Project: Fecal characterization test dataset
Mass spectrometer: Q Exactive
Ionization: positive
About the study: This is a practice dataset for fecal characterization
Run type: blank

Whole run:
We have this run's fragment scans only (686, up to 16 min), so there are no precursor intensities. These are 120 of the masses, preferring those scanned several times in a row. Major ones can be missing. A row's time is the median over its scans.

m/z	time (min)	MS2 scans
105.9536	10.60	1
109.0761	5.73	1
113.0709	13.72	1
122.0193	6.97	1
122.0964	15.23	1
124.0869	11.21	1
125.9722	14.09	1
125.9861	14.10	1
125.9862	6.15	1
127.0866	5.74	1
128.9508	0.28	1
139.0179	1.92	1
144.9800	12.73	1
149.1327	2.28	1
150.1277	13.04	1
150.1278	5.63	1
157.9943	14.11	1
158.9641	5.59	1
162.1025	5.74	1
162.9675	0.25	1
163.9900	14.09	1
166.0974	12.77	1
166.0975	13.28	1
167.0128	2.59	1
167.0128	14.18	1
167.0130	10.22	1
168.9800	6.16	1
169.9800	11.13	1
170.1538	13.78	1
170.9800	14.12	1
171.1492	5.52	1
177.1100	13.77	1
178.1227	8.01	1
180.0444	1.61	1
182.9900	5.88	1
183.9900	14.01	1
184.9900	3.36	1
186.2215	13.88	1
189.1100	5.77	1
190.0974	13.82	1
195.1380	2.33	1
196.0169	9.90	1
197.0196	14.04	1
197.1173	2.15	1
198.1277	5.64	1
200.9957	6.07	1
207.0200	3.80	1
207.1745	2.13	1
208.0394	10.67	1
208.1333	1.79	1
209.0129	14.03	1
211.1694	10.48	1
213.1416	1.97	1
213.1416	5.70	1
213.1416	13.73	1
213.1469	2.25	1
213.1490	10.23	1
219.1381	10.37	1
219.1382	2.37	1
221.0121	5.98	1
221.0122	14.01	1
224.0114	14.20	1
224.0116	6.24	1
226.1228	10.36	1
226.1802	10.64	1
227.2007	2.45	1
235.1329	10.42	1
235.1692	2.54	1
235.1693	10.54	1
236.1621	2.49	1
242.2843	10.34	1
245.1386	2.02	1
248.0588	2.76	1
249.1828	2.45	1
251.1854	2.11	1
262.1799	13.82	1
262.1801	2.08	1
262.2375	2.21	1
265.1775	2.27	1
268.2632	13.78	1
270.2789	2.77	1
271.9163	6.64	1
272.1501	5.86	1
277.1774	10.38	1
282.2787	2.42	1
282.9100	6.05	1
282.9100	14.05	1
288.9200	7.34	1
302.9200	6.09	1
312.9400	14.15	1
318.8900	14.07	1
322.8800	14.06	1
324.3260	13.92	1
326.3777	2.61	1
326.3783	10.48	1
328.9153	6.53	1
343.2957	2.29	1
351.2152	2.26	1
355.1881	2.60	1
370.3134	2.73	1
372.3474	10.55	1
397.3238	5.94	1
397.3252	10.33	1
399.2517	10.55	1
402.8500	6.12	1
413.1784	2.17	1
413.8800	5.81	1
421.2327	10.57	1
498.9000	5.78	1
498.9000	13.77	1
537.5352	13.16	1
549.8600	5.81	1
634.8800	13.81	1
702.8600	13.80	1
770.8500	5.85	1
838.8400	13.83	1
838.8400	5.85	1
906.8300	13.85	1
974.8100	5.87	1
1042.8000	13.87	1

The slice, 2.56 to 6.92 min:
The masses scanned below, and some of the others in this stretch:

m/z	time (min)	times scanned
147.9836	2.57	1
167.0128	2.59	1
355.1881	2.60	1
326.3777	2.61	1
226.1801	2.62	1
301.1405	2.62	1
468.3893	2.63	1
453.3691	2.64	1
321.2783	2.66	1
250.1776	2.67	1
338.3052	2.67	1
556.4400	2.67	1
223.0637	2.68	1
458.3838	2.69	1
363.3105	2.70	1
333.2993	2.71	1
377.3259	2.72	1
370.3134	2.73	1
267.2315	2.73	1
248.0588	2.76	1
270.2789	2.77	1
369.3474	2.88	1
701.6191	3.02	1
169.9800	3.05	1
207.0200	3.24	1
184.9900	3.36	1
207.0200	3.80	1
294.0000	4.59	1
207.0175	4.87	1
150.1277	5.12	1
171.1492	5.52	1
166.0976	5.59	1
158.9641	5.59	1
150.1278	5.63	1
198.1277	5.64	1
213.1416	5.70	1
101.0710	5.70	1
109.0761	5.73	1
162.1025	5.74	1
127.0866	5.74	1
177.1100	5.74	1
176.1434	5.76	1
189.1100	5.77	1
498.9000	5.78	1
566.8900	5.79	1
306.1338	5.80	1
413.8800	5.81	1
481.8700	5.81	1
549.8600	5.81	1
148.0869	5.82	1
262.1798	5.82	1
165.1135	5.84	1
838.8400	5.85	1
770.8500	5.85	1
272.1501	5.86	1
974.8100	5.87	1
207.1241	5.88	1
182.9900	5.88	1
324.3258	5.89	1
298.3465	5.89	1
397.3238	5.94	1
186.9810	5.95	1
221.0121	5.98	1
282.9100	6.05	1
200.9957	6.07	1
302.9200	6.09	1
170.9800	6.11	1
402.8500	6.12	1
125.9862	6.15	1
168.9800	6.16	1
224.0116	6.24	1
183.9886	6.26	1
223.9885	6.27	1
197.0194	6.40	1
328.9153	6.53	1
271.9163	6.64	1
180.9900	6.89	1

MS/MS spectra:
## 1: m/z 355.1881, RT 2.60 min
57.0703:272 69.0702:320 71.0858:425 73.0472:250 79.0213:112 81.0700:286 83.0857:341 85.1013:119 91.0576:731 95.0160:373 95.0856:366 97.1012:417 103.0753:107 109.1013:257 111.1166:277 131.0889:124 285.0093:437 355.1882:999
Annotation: Best ion formula, uncertain: C20H28NaO4+. Estimated probability 0.55.

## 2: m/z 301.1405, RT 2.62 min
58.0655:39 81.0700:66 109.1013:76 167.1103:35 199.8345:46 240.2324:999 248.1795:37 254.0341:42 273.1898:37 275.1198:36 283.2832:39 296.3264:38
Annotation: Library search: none. No confident formula.

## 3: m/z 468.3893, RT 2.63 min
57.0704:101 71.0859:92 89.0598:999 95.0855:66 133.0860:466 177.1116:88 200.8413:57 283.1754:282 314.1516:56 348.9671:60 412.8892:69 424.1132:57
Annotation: C24H54NO7+; most likely C24H50O7 as [M+NH4]+. No structure assigned. Estimated probability 0.87.
Ranked candidates for C24H50O7 [M+NH4]+:
Hexaethylene glycol monododecyl ether, CCCCCCCCCCCCOCCOCCOCCOCCOCCOCCO (0.15)
CCCCCCCCCCC(C)OCCOCCOCCOCCOCCOCCO (in silico) (0.05)
CCCCCCCC(CCCC)OCCOCCOCCOCCOCCOCCO (0.04)
something else (0.76)

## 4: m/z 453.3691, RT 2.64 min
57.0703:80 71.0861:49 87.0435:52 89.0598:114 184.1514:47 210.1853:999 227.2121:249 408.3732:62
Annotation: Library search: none. Ranked ion formulas (unconfirmed): C26H49N2O4+, score 0.63. Top candidate: [M+H]+ of C26H48N2O4.

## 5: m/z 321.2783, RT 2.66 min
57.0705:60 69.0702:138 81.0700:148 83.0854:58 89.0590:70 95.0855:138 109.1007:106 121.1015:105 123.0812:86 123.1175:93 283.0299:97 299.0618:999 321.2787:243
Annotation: Assigned product ions: 95.0855 C7H11+, 81.0700 C6H9+, 69.0702 C5H9+. The ion is C21H37O2+.

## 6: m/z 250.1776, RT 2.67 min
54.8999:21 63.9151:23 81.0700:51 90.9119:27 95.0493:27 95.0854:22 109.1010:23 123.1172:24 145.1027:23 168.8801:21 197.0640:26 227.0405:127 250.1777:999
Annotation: The ion is C13H25NNaO2+. Another ion of the same compound would help confirm this.

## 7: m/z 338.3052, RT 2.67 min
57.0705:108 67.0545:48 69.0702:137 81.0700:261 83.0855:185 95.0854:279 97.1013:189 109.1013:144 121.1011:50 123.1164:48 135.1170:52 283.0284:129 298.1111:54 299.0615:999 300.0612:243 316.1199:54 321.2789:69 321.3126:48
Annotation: Best ion formula, uncertain: C21H40NO2+. Much of the strong signal is not assigned to this ion.

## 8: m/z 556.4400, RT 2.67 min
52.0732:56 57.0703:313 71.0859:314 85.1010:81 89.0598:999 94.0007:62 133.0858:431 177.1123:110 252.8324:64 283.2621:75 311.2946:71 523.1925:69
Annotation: Peaks explained: 177.1123 C8H17O4+, 133.0858 C6H13O3+, 89.0598 C4H9O2+, 85.1010 C6H13+, 71.0859 C5H11+, 57.0703 C4H9+. Likely Octaethylene glycol monododecyl ether, CCCCCCCCCCCCOCCOCCOCCOCCOCCOCCOCCOCCO or a close isomer (C28H58O9, [M+NH4]+). Estimated probability 0.73. Class: Organooxygen compounds.

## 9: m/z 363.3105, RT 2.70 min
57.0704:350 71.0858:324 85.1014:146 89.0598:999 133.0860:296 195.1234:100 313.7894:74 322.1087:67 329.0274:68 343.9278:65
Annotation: C20H42O5, [M+H]+: 3,6,9,12-Tetraoxatetracosan-1-ol or an isomer (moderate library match). CCCCCCCCCCCCOCCOCCOCCOCCO Branching and double-bond position are not determined by this spectrum.

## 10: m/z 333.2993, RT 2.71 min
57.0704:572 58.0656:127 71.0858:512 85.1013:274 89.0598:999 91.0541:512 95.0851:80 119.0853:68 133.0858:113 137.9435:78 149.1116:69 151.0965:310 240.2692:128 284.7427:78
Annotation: [M+H]+ of C19H40O4; a weak lead is 2-[2-(2-tridecoxyethoxy)ethoxy]ethanol, CCCCCCCCCCCCCOCCOCCOCCO or something close to it. Estimated probability 0.56. Class: Organooxygen compounds.

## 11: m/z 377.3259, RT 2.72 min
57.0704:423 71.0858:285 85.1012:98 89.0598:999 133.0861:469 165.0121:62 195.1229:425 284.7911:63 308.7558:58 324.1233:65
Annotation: Fragments: 195.1229 C8H19O5+, 71.0858 C5H11+, 57.0704 C4H9+. [M+H]+ of C21H44O5; a weak lead is 2-[2-[2-(2-tridecoxyethoxy)ethoxy]ethoxy]ethanol, CCCCCCCCCCCCCOCCOCCOCCOCCO or something close to it. Estimated probability 0.57. Class: Organooxygen compounds.

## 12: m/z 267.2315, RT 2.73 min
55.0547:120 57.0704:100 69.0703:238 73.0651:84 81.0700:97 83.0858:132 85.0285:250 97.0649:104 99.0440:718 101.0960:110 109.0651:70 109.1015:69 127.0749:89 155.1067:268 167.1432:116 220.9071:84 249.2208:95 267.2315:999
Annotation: The ion is C17H31O2+. Estimated probability 0.99.

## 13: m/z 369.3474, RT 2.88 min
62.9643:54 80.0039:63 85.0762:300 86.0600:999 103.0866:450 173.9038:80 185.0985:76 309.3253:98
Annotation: Peaks explained: 103.0866 C4H11N2O+, 86.0600 C4H8NO+. C22H45N2O2+; most likely C22H44N2O2 as [M+H]+. No structure assigned. Estimated probability 0.96.
Ranked candidates for C22H44N2O2 [M+H]+:
CCCCCCCCCCCCCCCCCC(=O)NCCNC(C)=O (in silico) (0.17)
something else (0.83)

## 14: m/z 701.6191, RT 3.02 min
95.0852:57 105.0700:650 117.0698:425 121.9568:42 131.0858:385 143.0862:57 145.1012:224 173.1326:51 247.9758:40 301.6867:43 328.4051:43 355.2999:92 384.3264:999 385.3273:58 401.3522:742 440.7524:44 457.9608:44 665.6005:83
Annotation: [M+H]+ of C44H80N2O4; a weak lead is CCCCCCC(O)CCCCCCCCCCC(=O)NCc1cccc(CNC(=O)CCCCCCCCCCC(O)CCCCCC)c1 or something close to it. Estimated probability 0.52. Class: Fatty Acyls.

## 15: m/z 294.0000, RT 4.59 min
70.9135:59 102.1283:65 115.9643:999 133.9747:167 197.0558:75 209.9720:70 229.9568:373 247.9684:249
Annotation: Reads as inorganic or metal-containing ion. Estimated probability 0.80.

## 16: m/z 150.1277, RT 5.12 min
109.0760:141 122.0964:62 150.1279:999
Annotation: The ion is C10H16N+. This scan alone may not settle the call.

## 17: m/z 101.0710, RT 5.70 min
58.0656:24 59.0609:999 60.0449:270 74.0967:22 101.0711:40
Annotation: Assigned ions: 60.0449 C2H6NO+, 59.0609 C2H7N2+. C4H9N2O+; most likely C4H8N2O as [M+H]+. No structure assigned. Estimated probability 0.82.
Ranked candidates for C4H8N2O [M+H]+:
N-(1-aminoethylidene)acetamide, CC(=O)N=C(C)N (0.20)
N-(methyliminomethyl)acetamide, CN=CNC(C)=O (0.05)
something else (0.75)

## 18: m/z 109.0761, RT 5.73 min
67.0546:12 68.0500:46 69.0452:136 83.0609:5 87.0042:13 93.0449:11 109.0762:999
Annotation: The ion is C6H9N2+. Estimated probability 1.00.

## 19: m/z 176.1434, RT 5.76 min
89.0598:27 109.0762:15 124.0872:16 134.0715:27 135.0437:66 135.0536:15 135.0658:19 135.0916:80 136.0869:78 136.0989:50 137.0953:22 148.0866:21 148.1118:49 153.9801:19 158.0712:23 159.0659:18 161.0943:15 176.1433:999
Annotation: Best ion formula, uncertain: C12H18N+. This spectrum alone may not be enough to confirm it.

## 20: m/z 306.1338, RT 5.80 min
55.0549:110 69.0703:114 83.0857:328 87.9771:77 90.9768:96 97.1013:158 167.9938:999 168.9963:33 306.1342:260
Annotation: Peaks explained: 167.9938 C7H6NS2+, 83.0857 C6H11+. Best ion formula, uncertain: C17H24NS2+. Estimated probability 0.51.

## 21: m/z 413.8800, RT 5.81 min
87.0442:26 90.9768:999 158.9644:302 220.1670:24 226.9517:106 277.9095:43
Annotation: Reads as inorganic or metal-containing ion. Estimated probability 0.80.

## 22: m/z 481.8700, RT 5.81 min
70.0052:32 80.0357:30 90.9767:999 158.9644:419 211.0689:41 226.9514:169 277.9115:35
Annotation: Reads as inorganic or metal-containing ion. Estimated probability 0.80.

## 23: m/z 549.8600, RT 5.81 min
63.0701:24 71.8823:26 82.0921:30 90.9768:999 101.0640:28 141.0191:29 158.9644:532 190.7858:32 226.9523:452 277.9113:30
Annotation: Reads as inorganic or metal-containing ion. Estimated probability 0.80.

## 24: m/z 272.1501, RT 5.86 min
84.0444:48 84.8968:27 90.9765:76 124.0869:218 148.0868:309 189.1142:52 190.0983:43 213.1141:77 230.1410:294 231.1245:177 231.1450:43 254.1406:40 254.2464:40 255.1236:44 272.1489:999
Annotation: Assigned ions: 231.1245 C12H15N4O+, 213.1141 C12H13N4+, 189.1142 C10H13N4+, 148.0868 C8H10N3+, 124.0869 C6H10N3+, 84.0444 C4H6NO+. Formula only (level 4): C14H17N5O, [M+H]+.

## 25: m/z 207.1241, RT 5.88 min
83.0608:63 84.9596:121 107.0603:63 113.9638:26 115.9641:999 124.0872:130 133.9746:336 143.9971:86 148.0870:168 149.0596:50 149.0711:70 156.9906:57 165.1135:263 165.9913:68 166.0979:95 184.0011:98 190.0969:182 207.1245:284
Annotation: Best ion formula, uncertain: C10H15N4O+. Much of the strong signal is not assigned to this ion.

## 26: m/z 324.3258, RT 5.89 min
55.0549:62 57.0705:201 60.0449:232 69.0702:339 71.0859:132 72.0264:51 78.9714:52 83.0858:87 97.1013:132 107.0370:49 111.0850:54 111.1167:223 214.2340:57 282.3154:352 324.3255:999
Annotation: The ion is C21H42NO+. Estimated probability 1.00.

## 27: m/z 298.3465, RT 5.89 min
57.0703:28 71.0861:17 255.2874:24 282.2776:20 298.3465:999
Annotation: The ion is C20H44N+. Estimated probability 1.00.

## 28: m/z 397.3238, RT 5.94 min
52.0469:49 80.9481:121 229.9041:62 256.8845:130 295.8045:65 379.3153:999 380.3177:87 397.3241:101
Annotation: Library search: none. Ranked ion formulas (unconfirmed): C23H45N2OS+, score 0.14.

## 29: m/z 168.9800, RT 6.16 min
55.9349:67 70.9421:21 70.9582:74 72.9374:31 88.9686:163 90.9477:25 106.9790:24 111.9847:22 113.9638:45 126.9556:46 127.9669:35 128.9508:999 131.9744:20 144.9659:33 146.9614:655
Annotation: Reads as inorganic or metal-containing ion. Estimated probability 0.80.

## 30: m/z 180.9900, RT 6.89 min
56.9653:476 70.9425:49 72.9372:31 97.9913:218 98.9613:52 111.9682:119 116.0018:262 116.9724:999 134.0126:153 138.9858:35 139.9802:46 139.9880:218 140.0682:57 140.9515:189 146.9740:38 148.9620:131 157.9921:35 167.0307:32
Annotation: Reads as inorganic or metal-containing ion. Estimated probability 0.80.

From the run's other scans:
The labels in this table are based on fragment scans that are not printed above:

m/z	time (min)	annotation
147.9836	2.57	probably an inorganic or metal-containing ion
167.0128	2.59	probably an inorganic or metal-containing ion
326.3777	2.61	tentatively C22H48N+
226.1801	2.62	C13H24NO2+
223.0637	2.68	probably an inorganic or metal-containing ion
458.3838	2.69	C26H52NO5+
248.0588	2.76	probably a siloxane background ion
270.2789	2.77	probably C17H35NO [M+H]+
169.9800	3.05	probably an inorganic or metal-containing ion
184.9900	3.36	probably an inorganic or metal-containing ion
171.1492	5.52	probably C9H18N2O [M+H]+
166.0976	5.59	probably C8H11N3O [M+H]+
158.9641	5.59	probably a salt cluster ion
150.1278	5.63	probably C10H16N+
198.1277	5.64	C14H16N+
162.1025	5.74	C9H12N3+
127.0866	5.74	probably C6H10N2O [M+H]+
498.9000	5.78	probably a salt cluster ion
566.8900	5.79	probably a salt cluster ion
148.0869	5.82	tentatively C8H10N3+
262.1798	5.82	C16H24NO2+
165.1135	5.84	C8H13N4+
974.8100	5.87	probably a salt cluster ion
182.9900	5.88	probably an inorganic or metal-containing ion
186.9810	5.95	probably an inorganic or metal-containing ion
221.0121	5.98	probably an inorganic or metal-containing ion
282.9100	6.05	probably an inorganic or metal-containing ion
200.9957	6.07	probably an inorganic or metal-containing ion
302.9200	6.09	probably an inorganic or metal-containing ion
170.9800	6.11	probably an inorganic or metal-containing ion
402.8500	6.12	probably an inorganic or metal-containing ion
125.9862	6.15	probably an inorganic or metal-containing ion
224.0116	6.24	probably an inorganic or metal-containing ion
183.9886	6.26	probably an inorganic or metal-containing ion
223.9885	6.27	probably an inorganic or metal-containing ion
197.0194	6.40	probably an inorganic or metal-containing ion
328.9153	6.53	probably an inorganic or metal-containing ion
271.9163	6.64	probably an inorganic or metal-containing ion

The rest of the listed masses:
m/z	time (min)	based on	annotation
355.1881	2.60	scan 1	tentatively C20H28NaO4+
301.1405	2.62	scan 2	unlabelled
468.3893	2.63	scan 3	probably C24H50O7 [M+NH4]+
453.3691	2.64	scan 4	unlabelled
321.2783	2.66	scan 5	probably C21H37O2+
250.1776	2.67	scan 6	probably C13H25NNaO2+
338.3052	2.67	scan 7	tentatively C21H40NO2+ (the spectrum may be mixed)
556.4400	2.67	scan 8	likely Octaethylene glycol monododecyl ether or an isomer, C28H58O9 [M+NH4]+, usually a lab contaminant
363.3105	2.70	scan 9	tentatively 3,6,9,12-Tetraoxatetracosan-1-ol or an isomer, C20H42O5 [M+H]+, usually a lab contaminant
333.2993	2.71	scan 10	tentatively 2-[2-(2-tridecoxyethoxy)ethoxy]ethanol or an isomer, C19H40O4 [M+H]+, usually a lab contaminant
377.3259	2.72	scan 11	tentatively 2-[2-[2-(2-tridecoxyethoxy)ethoxy]ethoxy]ethanol or an isomer, C21H44O5 [M+H]+, usually a lab contaminant
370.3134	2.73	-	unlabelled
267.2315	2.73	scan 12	C17H31O2+
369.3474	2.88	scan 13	probably C22H44N2O2 [M+H]+
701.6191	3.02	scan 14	tentatively CCCCCCC(O)CCCCCCCCCCC(=O)NCc1cccc(CNC(=O)CCCCCCCCCCC(O)CCCCCC)c1 or an isomer, C44H80N2O4 [M+H]+, usually a lab contaminant
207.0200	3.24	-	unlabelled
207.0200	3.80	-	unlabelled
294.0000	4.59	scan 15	probably an inorganic or metal-containing ion
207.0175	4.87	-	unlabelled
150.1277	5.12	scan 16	probably C10H16N+
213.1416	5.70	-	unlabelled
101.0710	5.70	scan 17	probably C4H8N2O [M+H]+
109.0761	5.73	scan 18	C6H9N2+
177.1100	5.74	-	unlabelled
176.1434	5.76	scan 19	tentatively C12H18N+
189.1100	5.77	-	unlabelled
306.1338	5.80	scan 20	tentatively C17H24NS2+
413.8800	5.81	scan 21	probably an inorganic or metal-containing ion
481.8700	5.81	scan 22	probably an inorganic or metal-containing ion
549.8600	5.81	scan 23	probably an inorganic or metal-containing ion
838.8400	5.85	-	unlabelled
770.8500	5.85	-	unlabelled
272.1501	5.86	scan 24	probably C14H17N5O [M+H]+
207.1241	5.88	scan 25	tentatively C10H15N4O+ (the spectrum may be mixed)
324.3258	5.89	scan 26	C21H42NO+
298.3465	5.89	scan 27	C20H44N+
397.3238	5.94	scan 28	unlabelled
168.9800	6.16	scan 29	probably an inorganic or metal-containing ion
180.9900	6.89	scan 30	probably an inorganic or metal-containing ion